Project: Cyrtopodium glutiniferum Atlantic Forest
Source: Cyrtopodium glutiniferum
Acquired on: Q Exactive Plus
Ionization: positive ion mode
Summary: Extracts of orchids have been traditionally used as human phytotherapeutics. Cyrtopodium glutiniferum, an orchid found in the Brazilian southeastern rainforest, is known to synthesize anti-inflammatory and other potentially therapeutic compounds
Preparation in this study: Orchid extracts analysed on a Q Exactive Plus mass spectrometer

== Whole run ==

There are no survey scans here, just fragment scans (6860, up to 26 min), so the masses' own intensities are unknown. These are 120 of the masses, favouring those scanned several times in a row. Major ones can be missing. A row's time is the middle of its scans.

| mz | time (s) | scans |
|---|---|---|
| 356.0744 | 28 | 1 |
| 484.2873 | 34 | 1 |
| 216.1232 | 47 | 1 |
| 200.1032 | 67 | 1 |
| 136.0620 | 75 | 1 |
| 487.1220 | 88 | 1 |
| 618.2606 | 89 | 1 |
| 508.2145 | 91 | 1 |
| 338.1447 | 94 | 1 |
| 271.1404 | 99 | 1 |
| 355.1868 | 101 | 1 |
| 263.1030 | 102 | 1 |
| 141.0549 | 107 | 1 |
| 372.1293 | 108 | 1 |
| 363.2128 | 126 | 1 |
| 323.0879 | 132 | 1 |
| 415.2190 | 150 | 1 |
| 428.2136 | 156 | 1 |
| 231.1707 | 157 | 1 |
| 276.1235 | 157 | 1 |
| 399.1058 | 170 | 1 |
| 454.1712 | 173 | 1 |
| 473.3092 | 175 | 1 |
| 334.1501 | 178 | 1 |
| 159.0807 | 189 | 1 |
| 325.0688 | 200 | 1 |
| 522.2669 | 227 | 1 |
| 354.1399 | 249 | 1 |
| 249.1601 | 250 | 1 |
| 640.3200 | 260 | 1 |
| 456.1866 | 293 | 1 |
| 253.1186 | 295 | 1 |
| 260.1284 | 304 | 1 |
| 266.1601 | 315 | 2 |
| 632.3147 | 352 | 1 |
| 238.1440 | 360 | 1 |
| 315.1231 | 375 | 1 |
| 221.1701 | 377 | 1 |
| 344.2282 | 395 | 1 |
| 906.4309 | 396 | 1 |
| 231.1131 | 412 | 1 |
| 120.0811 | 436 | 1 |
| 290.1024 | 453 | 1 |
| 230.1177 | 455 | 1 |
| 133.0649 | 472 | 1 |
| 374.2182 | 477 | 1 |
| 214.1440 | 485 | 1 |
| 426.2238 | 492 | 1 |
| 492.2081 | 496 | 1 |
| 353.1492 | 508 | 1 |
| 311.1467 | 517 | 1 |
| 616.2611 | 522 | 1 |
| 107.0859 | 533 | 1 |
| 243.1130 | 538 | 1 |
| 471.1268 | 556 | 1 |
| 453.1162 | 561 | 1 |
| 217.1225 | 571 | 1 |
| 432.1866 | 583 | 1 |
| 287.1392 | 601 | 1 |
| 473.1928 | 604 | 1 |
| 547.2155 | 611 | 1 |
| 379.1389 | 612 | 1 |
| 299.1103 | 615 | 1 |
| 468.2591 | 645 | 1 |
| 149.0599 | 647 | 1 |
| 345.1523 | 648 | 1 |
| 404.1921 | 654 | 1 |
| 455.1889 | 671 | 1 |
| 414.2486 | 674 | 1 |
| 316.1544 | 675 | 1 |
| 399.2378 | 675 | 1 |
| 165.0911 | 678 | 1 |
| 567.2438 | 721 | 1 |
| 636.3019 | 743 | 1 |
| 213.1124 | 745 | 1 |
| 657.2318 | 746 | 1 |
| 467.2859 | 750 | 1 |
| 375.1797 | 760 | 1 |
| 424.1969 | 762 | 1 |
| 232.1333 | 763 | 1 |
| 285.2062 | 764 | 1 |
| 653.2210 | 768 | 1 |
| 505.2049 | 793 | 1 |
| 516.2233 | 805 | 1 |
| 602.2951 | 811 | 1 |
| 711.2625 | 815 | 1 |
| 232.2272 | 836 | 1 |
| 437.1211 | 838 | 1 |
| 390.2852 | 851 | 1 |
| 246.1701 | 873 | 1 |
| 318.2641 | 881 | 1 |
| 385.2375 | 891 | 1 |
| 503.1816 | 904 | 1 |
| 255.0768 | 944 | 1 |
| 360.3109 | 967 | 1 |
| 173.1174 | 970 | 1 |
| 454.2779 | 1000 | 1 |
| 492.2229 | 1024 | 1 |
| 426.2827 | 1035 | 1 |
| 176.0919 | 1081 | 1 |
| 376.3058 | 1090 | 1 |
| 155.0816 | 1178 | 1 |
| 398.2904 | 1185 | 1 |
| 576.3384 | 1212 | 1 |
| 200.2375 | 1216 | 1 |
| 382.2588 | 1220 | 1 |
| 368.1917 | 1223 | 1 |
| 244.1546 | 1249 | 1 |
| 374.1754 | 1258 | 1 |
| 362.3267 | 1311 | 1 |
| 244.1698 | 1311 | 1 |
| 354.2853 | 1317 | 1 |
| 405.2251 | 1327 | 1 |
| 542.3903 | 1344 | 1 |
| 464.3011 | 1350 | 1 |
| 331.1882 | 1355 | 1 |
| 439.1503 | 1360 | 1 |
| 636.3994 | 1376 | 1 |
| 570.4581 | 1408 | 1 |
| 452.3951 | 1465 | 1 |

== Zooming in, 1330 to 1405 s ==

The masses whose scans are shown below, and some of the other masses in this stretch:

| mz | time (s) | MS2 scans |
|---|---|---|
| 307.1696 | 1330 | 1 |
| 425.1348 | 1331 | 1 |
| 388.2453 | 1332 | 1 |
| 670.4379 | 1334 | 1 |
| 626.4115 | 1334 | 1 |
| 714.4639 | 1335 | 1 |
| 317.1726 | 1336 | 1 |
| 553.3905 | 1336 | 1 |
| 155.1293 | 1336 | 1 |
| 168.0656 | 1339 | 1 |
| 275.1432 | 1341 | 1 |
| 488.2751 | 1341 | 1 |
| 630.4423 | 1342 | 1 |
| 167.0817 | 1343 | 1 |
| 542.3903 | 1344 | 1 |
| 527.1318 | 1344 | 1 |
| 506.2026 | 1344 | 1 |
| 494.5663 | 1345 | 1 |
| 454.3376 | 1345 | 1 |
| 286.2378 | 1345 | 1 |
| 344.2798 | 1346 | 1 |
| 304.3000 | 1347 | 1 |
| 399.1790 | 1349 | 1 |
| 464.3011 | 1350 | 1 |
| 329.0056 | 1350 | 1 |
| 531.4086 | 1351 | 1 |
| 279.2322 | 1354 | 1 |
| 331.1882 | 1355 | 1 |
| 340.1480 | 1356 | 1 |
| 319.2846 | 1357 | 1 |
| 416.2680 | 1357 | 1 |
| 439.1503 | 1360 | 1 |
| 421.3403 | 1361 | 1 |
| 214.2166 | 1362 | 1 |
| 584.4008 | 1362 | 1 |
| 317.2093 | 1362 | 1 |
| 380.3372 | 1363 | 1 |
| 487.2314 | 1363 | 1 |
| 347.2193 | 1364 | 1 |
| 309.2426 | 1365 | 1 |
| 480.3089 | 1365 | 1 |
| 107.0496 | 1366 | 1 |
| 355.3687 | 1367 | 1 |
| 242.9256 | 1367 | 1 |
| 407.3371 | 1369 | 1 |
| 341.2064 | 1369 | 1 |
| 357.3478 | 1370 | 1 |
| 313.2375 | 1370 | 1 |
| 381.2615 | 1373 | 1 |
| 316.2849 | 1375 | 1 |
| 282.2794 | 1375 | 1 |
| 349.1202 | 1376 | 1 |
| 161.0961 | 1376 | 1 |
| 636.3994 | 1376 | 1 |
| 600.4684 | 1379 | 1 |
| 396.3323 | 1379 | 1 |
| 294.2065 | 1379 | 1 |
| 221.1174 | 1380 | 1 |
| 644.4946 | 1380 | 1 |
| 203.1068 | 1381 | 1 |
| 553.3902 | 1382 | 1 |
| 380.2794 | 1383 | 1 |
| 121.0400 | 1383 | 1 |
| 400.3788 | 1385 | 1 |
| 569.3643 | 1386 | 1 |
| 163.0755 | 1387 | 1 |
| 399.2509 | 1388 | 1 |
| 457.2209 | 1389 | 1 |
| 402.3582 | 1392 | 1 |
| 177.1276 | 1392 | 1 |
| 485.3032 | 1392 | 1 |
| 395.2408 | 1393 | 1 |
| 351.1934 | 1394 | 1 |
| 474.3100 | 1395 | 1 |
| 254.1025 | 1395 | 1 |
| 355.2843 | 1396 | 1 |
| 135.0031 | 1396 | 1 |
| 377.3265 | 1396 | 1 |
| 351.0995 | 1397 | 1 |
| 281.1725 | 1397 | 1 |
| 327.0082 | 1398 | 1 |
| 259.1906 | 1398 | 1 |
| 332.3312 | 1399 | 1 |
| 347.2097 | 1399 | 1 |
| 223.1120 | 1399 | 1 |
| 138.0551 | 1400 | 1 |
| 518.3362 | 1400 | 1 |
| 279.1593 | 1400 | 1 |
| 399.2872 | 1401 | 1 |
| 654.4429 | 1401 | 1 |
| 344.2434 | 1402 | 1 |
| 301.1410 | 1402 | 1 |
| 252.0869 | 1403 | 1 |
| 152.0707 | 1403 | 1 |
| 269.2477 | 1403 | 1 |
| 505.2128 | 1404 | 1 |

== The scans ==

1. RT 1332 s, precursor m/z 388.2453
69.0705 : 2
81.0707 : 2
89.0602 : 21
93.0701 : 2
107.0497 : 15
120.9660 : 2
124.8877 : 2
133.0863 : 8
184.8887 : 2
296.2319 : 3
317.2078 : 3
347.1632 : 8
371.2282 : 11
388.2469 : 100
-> Ion formula C21H35NNaO4+; adduct and structure open. Likely class: Carboxylic acids and derivatives. This ion alone may not settle the call.
Annotated peaks: 69.0705: C5H9+ | 81.0707: C6H9+ | 93.0701: C7H9+ | 107.0497: C7H7O+ | 388.2469: precursor

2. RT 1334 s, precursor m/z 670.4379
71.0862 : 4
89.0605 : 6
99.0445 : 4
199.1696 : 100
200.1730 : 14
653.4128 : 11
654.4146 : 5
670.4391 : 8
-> Ion C32H64NO13+, likely [M+NH4]+ of C32H60O13; structure open. Likely class: Furofurans.
Chance of each structure for C32H60O13 [M+NH4]+: CCCCCCCCCC(=O)OCCOCCOCCOCCOCCOCCOCCOCCOC(=O)CCCCC(=O)O 0.08 | CCCCCCCCCC(=O)OCCOCCOCCOCCOCCOCCOCCOCCOC1COC2C(O)COC12 (in silico) 0.05 | other 0.87
Annotated peaks: 71.0862: C5H11+ | 89.0605: C4H9O2+ | 99.0445: C5H7O2+ | 199.1696: C12H23O2+ | 653.4128: C32H61O13+ | 670.4391: precursor

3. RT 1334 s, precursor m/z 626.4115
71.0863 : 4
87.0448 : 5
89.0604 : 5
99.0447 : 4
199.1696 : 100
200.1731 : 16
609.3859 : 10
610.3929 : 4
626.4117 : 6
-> Ion C30H60NO12+, likely [M+NH4]+ of C30H56O12; structure open.
Annotated peaks: 71.0863: C5H11+ | 87.0448: C4H7O2+ | 89.0604: C4H9O2+ | 99.0447: C5H7O2+ | 199.1696: C12H23O2+ | 609.3859: C30H57O12+ | 626.4117: precursor

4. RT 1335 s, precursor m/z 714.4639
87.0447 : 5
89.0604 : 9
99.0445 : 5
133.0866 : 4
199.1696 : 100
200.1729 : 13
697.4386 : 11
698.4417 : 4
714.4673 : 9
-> Ion C34H68NO14+, likely [M+NH4]+ of C34H64O14; structure open.
Annotated peaks: 87.0447: C4H7O2+ | 89.0604: C4H9O2+ | 99.0445: C5H7O2+ | 133.0866: C6H13O3+ | 199.1696: C12H23O2+ | 697.4386: C34H65O14+ | 714.4673: precursor

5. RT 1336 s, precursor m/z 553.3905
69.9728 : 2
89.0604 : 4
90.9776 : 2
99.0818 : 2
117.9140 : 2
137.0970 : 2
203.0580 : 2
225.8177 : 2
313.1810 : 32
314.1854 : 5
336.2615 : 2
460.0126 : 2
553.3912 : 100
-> Fragments with one fitting formula: 137.0970 C9H13O+, 89.0604 C4H9O2+.

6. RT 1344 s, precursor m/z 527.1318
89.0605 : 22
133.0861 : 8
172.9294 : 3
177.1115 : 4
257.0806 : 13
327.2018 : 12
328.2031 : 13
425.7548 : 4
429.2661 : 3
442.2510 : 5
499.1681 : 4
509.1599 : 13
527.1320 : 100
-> Ion formula C25H28KO10+; adduct and structure open. This ion alone may not settle the call.

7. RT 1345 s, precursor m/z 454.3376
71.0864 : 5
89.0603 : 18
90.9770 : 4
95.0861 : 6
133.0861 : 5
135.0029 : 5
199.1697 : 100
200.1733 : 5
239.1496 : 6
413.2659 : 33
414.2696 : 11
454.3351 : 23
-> Ion C22H48NO8+, likely [M+NH4]+ of C22H44O8; structure open.
Chance of each structure for C22H44O8 [M+NH4]+: CCCCCCCCCC(=O)OCCOCCOCCOCCOCCOCCO 0.44 | other 0.56
Annotated peaks: 71.0864: C5H11+ | 89.0603: C4H9O2+ | 95.0861: C7H11+ | 133.0861: C6H13O3+ | 199.1697: C12H23O2+ | 239.1496: C10H23O6+ | 454.3351: precursor

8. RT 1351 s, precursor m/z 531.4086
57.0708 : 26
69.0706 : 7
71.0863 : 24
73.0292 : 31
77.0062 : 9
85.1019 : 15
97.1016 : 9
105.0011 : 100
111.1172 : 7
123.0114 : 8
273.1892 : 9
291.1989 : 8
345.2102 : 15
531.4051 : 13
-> [M+H]+ of C30H58O5S; probably CCCCCCCCCCCCOC(=O)CCSCCC(=O)OCCCCCCC(O)CCCCC or a near isomer. Likely class: Carboxylic acids and derivatives.
Annotated peaks: 57.0708: C4H9+ | 69.0706: C5H9+ | 71.0863: C5H11+ | 73.0292: C3H5O2+ | 77.0062: C2H5OS+ | 85.1019: C6H13+ | 97.1016: C7H13+ | 105.0011: C3H5O2S+ | 111.1172: C8H15+ | 123.0114: C3H7O3S+ | 273.1892: C15H29O2S+ | 345.2102: C18H33O4S+ | 531.4051: precursor

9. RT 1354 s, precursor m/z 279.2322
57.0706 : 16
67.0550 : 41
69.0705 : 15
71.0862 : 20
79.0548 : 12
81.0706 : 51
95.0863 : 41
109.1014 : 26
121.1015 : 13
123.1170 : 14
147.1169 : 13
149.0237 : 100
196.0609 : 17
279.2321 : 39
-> Ion formula C18H31O2+; adduct and structure open. Likely class: Fatty Acyls.
Annotated peaks: 57.0706: C4H9+ | 67.0550: C5H7+ | 69.0705: C5H9+ | 71.0862: C5H11+ | 79.0548: C6H7+ | 81.0706: C6H9+ | 95.0863: C7H11+ | 109.1014: C8H13+ | 121.1015: C9H13+ | 123.1170: C9H15+ | 147.1169: C11H15+ | 279.2321: precursor

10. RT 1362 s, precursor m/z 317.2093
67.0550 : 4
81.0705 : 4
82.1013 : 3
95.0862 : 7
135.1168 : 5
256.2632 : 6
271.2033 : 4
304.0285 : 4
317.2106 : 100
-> A weak lead: FA 18:3;O, C18H30O3, [M+Na]+. This ion alone may not settle the call.
Annotated peaks: 67.0550: C5H7+ | 81.0705: C6H9+ | 95.0862: C7H11+ | 135.1168: C10H15+ | 317.2106: precursor

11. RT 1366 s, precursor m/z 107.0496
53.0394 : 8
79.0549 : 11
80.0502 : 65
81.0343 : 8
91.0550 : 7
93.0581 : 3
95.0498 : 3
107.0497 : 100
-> Ion formula C7H7O+; adduct and structure open.

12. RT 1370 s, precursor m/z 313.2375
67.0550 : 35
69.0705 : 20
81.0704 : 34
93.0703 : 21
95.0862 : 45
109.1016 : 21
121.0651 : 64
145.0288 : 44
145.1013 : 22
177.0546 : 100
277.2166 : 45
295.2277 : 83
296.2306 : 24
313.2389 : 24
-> Ion formula C18H33O4+; adduct and structure open.
Annotated peaks: 67.0550: C5H7+ | 69.0705: C5H9+ | 81.0704: C6H9+ | 93.0703: C7H9+ | 95.0862: C7H11+ | 109.1016: C8H13+ | 121.0651: C8H9O+ | 145.1013: C11H13+ | 277.2166: C18H29O2+ | 295.2277: C18H31O3+ | 313.2389: precursor

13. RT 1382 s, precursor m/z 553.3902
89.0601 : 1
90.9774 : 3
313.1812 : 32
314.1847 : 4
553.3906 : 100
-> Best ion formula, uncertain: C30H58NaO5S+.
Chance of each structure for C30H58O5S [M+Na]+: Didodecyl 3,3'-sulphinylbispropionate, CCCCCCCCCCCCOC(=O)CC[S+]([O-])CCC(=O)OCCCCCCCCCCCC 0.20 | other 0.80
Annotated peaks: 313.1812: C15H30NaO3S+ | 553.3906: precursor

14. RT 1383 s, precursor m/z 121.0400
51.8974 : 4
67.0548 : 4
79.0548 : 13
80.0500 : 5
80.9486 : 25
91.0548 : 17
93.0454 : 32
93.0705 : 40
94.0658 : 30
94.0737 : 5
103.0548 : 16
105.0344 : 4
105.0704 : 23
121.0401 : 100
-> Best ion formula, uncertain: C6H5N2O+. The call may need more than this one scan.

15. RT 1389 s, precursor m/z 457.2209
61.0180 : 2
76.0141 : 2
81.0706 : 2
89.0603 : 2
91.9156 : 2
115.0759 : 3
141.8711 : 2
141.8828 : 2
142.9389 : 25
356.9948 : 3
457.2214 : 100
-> Fragments with one fitting formula: 115.0759 C6H11O2+, 89.0603 C4H9O2+, 81.0706 C6H9+.

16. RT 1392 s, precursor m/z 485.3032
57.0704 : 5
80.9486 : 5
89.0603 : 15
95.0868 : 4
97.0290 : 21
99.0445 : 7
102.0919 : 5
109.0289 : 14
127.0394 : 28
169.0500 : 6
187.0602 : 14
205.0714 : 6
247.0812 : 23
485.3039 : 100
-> Fragments with one fitting formula: 169.0500 C8H9O4+, 127.0394 C6H7O3+, 109.0289 C6H5O2+, 102.0919 C5H12NO+, 99.0445 C5H7O2+, 97.0290 C5H5O2+, 89.0603 C4H9O2+, 57.0704 C4H9+.

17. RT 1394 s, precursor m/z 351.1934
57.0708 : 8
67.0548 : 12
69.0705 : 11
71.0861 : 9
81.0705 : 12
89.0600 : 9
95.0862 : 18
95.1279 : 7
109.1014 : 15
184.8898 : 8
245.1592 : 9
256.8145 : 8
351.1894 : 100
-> Best ion formula, uncertain: C18H32KO4+. This ion alone may not settle the call.
Annotated peaks: 57.0708: C4H9+ | 67.0548: C5H7+ | 69.0705: C5H9+ | 71.0861: C5H11+ | 81.0705: C6H9+ | 95.0862: C7H11+ | 109.1014: C8H13+

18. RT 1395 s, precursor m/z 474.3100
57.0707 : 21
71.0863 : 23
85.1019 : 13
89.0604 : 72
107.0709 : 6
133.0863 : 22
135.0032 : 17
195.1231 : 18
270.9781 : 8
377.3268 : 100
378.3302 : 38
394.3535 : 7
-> Tentatively CCCCCCCCCCCCCOCCOCCOCCOCCOS(=O)(=O)O or a related isomer (C21H44O8S, [M+NH4]+). Likely class: Organic sulfuric acids and derivatives.
Annotated peaks: 57.0707: C4H9+ | 71.0863: C5H11+ | 85.1019: C6H13+ | 89.0604: C4H9O2+ | 107.0709: C4H11O3+ | 133.0863: C6H13O3+ | 195.1231: C8H19O5+ | 377.3268: C21H45O5+

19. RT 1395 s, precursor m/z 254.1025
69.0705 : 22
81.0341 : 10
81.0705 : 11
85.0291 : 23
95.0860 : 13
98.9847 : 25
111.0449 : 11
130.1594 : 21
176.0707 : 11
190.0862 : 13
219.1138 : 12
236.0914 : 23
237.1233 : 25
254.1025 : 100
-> Best ion formula, uncertain: C12H16NO5+.
Annotated peaks: 69.0705: C5H9+ | 81.0341: C5H5O+ | 81.0705: C6H9+ | 85.0291: C4H5O2+ | 95.0860: C7H11+ | 111.0449: C6H7O2+ | 176.0707: C10H10NO2+ | 190.0862: C11H12NO2+ | 254.1025: precursor

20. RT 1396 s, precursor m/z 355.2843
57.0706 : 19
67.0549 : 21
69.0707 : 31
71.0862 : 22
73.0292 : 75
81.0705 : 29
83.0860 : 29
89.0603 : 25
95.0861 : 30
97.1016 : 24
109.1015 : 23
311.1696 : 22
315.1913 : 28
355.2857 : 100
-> Best ion formula, uncertain: C21H39O4+.
Annotated peaks: 57.0706: C4H9+ | 67.0549: C5H7+ | 69.0707: C5H9+ | 71.0862: C5H11+ | 73.0292: C3H5O2+ | 81.0705: C6H9+ | 83.0860: C6H11+ | 95.0861: C7H11+ | 97.1016: C7H13+ | 109.1015: C8H13+ | 355.2857: precursor

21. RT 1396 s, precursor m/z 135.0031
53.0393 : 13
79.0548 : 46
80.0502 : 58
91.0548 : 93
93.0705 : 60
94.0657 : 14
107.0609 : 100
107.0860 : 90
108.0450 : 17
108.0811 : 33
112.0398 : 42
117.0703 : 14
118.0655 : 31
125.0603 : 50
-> Unknown.

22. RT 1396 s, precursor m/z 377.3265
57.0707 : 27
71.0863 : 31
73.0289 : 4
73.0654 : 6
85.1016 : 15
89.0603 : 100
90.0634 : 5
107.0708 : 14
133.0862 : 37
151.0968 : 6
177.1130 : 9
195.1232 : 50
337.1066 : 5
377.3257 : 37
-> Tentatively 2-[2-[2-(2-tridecoxyethoxy)ethoxy]ethoxy]ethanol, CCCCCCCCCCCCCOCCOCCOCCOCCO or a related isomer (C21H44O5, [M+H]+). Likely class: Organooxygen compounds.
Chance of each structure for C21H44O5 [M+H]+: 2-[2-[2-(2-tridecoxyethoxy)ethoxy]ethoxy]ethanol, CCCCCCCCCCCCCOCCOCCOCCOCCO 0.45 | other 0.55
Annotated peaks: 57.0707: C4H9+ | 71.0863: C5H11+ | 73.0289: C3H5O2+ | 73.0654: C4H9O+ | 85.1016: C6H13+ | 107.0708: C4H11O3+ | 151.0968: C6H15O4+ | 195.1232: C8H19O5+ | 377.3257: precursor

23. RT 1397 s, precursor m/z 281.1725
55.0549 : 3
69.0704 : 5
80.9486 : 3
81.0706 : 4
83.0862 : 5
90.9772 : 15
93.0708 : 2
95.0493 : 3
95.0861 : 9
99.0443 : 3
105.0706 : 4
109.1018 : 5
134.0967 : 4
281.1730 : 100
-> Ion C14H26NaO4+, likely [M+Na]+ of C14H26O4; structure open. This ion alone may not settle the call.
Annotated peaks: 55.0549: C4H7+ | 69.0704: C5H9+ | 81.0706: C6H9+ | 83.0862: C6H11+ | 93.0708: C7H9+ | 95.0493: C6H7O+ | 95.0861: C7H11+ | 99.0443: C5H7O2+ | 105.0706: C8H9+ | 109.1018: C8H13+ | 281.1730: precursor

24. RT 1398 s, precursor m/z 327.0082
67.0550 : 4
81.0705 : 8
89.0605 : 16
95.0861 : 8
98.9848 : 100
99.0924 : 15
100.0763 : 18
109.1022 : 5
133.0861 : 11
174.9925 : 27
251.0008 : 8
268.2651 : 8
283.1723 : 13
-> Ion formula C9H19Cl3O4P+; adduct and structure open.

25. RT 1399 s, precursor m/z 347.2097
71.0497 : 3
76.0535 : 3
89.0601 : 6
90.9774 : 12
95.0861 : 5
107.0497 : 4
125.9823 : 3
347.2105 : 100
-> Ion formula C21H28N2NaO+; adduct and structure open. This ion alone may not settle the call.

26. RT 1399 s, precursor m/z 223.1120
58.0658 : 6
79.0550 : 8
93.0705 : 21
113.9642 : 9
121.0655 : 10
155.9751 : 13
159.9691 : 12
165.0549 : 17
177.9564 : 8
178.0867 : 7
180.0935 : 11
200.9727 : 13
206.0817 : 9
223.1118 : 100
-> Best ion formula, uncertain: C16H15O+. The call may need more than this one scan.

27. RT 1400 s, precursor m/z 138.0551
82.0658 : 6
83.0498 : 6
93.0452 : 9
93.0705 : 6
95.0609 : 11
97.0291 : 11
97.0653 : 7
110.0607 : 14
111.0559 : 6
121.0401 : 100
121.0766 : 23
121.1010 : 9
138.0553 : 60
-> Best ion formula, uncertain: C7H8NO2+. This scan alone may not settle the call. Some main peaks are unassigned, so the spectrum may be mixed.

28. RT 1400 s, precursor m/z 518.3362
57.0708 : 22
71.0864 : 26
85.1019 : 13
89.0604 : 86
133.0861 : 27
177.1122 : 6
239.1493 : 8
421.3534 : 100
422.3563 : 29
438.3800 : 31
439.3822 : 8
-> Tentatively CCCCCCCCCCCCCOCCOCCOCCOCCOCCOS(=O)(=O)O or a related isomer (C23H48O9S, [M+NH4]+). Likely class: Organic sulfuric acids and derivatives.
Annotated peaks: 57.0708: C4H9+ | 71.0864: C5H11+ | 85.1019: C6H13+ | 89.0604: C4H9O2+ | 133.0861: C6H13O3+ | 177.1122: C8H17O4+ | 239.1493: C10H23O6+ | 421.3534: C23H49O6+

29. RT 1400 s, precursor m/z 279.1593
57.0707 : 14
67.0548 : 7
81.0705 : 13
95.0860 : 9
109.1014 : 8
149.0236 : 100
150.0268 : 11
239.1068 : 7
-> Ion C16H23O4+, likely [M+H]+ of C16H22O4; structure open. Likely class: Benzene and substituted derivatives.
Annotated peaks: 57.0707: C4H9+ | 67.0548: C5H7+ | 81.0705: C6H9+ | 95.0860: C7H11+ | 109.1014: C8H13+ | 149.0236: C8H5O3+

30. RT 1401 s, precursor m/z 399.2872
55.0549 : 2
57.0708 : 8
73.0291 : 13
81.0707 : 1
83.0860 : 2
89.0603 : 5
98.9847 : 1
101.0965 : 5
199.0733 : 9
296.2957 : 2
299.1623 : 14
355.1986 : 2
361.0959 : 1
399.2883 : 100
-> Fragments with one fitting formula: 101.0965 C6H13O+, 89.0603 C4H9O2+, 83.0860 C6H11+, 81.0707 C6H9+, 73.0291 C3H5O2+, 55.0549 C4H7+. Tentative formulas, best first: C24H40NaO3+ 0.44.

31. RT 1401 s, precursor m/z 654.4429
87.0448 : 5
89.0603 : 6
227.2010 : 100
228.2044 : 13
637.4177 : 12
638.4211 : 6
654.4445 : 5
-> Ion C32H64NO12+, likely [M+NH4]+ of C32H60O12; structure open.
Chance of each structure for C32H60O12 [M+NH4]+: CCCCCCCCCCCC(=O)OCCOCCOCCOCCOCCOCCOCCOC(=O)CCCCC(=O)O 0.10 | CCCCCCCCCCCC(=O)OCCOCCOCCOCCOCCOCCOCCOC1COC2C(O)COC12 (in silico) 0.03 | other 0.87
Annotated peaks: 87.0448: C4H7O2+ | 89.0603: C4H9O2+ | 227.2010: C14H27O2+ | 637.4177: C32H61O12+ | 654.4445: precursor

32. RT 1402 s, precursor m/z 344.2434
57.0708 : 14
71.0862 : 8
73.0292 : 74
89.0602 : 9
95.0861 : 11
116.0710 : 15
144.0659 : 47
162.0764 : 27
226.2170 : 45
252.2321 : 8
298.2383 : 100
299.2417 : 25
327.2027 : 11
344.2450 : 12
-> Ion formula C18H34NO5+; adduct and structure open.
Annotated peaks: 57.0708: C4H9+ | 71.0862: C5H11+ | 73.0292: C3H5O2+ | 95.0861: C7H11+ | 116.0710: C5H10NO2+ | 144.0659: C6H10NO3+ | 162.0764: C6H12NO4+ | 226.2170: C14H28NO+ | 298.2383: C17H32NO3+ | 344.2450: precursor

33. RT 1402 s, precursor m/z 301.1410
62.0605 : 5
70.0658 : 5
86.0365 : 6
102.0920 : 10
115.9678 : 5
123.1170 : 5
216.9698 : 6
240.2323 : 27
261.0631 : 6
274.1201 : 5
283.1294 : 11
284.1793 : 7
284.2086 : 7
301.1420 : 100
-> Fragments with one fitting formula: 123.1170 C9H15+, 102.0920 C5H12NO+, 70.0658 C4H8N+, 62.0605 C2H8NO+.

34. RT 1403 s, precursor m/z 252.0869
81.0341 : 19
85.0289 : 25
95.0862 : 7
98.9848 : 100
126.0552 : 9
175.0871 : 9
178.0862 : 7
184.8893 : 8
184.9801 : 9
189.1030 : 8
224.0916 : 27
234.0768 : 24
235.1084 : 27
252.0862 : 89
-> Losses from the precursor: H2O to 234.0768, CO to 224.0916. Fragments with one fitting formula: 126.0552 C6H8NO2+, 95.0862 C7H11+, 85.0289 C4H5O2+, 81.0341 C5H5O+.

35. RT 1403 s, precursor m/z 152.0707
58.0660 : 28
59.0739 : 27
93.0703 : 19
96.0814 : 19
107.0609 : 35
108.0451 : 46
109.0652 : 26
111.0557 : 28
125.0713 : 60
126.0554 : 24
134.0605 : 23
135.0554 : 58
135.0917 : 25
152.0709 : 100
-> Ion formula C8H10NO2+; adduct and structure open.

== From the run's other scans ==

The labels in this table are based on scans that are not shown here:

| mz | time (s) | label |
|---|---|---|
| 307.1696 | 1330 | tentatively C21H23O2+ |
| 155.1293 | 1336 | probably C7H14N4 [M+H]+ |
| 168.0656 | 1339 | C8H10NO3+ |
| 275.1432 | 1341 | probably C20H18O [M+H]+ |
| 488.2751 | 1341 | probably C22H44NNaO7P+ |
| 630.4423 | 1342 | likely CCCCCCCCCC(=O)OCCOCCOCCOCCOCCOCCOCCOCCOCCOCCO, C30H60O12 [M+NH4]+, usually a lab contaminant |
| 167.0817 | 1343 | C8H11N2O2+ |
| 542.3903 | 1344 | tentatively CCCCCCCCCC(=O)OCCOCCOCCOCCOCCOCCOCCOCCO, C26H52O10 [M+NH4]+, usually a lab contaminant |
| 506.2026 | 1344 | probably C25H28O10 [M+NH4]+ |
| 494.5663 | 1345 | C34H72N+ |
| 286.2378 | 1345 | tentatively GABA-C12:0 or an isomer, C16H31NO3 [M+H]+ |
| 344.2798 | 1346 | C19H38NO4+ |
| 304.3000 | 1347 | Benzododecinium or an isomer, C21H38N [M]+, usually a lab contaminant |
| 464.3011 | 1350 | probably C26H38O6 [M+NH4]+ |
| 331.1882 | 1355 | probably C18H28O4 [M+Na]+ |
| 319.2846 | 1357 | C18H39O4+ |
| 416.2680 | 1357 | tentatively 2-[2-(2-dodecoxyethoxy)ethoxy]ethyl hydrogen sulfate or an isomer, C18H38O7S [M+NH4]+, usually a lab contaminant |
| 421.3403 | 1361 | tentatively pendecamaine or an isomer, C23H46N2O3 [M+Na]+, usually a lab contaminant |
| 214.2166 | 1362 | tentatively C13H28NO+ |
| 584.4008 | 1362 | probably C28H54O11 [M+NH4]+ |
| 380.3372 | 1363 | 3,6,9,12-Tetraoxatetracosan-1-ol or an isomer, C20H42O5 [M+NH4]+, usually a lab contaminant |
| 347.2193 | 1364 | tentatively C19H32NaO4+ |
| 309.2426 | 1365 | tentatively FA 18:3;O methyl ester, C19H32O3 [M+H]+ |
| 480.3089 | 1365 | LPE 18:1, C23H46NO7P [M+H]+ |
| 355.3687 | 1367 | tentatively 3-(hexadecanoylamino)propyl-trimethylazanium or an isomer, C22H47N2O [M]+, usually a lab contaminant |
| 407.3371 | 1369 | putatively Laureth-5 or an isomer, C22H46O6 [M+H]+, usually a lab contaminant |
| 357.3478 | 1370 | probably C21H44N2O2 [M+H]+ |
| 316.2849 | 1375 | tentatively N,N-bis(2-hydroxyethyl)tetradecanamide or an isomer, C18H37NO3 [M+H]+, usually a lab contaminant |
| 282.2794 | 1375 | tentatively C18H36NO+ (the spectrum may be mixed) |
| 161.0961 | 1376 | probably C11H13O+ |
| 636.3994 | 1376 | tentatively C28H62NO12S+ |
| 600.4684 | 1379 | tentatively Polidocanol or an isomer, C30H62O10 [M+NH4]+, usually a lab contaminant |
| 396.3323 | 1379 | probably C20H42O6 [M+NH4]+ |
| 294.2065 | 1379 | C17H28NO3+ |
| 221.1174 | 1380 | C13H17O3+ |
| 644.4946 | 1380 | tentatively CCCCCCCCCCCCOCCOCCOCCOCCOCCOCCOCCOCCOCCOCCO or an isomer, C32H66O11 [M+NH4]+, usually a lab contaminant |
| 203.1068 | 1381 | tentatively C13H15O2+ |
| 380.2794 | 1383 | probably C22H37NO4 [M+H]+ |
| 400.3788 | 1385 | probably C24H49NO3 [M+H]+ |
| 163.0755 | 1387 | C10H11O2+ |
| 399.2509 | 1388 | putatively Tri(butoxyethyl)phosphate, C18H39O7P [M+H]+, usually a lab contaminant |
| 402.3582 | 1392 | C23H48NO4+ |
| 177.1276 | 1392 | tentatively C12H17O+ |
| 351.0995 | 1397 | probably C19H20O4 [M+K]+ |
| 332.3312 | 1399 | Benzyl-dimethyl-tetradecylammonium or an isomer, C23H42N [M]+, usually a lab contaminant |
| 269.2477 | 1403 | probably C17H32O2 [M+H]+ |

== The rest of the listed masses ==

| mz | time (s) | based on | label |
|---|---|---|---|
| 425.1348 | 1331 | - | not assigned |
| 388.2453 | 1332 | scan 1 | probably C21H35NNaO4+ |
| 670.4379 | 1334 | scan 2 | probably C32H60O13 [M+NH4]+ |
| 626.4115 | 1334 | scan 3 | probably C30H56O12 [M+NH4]+ |
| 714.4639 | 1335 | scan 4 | probably C34H64O14 [M+NH4]+ |
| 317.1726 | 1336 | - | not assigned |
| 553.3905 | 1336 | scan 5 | not assigned |
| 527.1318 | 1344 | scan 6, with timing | probably [M+K]+ of the molecule that gives 506.2026 (C25H28O10) |
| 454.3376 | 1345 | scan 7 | probably C22H44O8 [M+NH4]+ |
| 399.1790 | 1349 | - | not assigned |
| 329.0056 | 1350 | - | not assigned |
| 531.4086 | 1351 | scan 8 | likely CCCCCCCCCCCCOC(=O)CCSCCC(=O)OCCCCCCC(O)CCCCC or an isomer, C30H58O5S [M+H]+, usually a lab contaminant |
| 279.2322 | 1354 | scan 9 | C18H31O2+ |
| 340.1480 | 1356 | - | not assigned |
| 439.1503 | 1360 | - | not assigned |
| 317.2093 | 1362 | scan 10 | tentatively FA 18:3;O, C18H30O3 [M+Na]+ |
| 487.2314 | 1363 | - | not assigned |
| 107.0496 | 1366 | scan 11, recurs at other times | probably C7H7O+ (perhaps background, or a peak's tail) |
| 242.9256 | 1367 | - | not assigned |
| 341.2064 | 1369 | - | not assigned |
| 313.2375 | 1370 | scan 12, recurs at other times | C18H33O4+ (perhaps background, or a peak's tail) |
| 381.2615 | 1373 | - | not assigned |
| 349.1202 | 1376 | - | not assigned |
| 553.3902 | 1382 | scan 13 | tentatively C30H58NaO5S+ |
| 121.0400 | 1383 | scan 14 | tentatively C6H5N2O+ |
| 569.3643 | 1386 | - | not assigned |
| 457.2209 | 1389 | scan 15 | not assigned |
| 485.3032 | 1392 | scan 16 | not assigned |
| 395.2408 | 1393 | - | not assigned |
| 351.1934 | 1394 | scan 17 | tentatively C18H32KO4+ |
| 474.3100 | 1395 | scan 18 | tentatively CCCCCCCCCCCCCOCCOCCOCCOCCOS(=O)(=O)O or an isomer, C21H44O8S [M+NH4]+, usually a lab contaminant |
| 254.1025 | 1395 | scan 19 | tentatively C12H16NO5+ |
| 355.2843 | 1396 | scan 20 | tentatively C21H39O4+ |
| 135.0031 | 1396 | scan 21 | not assigned |
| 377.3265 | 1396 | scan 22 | tentatively 2-[2-[2-(2-tridecoxyethoxy)ethoxy]ethoxy]ethanol or an isomer, C21H44O5 [M+H]+, usually a lab contaminant |
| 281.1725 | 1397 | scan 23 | probably C14H26O4 [M+Na]+ |
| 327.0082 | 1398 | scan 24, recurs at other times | probably C9H19Cl3O4P+ (perhaps background, or a peak's tail) |
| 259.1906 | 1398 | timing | probably [M+H]+ of the molecule that gives 281.1725 (C14H26O4) |
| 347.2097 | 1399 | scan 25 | probably C21H28N2NaO+ |
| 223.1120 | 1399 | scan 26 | tentatively C16H15O+ |
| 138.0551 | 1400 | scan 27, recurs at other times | tentatively C7H8NO2+ (the spectrum may be mixed) (perhaps background, or a peak's tail) |
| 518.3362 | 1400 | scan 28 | tentatively CCCCCCCCCCCCCOCCOCCOCCOCCOCCOS(=O)(=O)O or an isomer, C23H48O9S [M+NH4]+, usually a lab contaminant |
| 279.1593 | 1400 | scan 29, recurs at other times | probably C16H22O4 [M+H]+ (perhaps background, or a peak's tail) |
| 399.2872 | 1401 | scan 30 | not assigned |
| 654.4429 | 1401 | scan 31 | probably C32H60O12 [M+NH4]+ |
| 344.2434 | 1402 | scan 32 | C18H34NO5+ |
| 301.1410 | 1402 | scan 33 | not assigned |
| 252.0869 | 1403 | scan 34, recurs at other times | not assigned (perhaps background, or a peak's tail) |
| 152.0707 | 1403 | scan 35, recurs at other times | probably C8H10NO2+ (perhaps background, or a peak's tail) |
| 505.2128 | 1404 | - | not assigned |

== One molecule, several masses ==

- At 1344 s, 2 masses probably come from one molecule, C25H28O10: 506.2026 [M+NH4]+ and 527.1318 [M+K]+.
- At 1397 s, 2 masses probably come from one molecule, C14H26O4: 281.1725 [M+Na]+ and 259.1906 [M+H]+.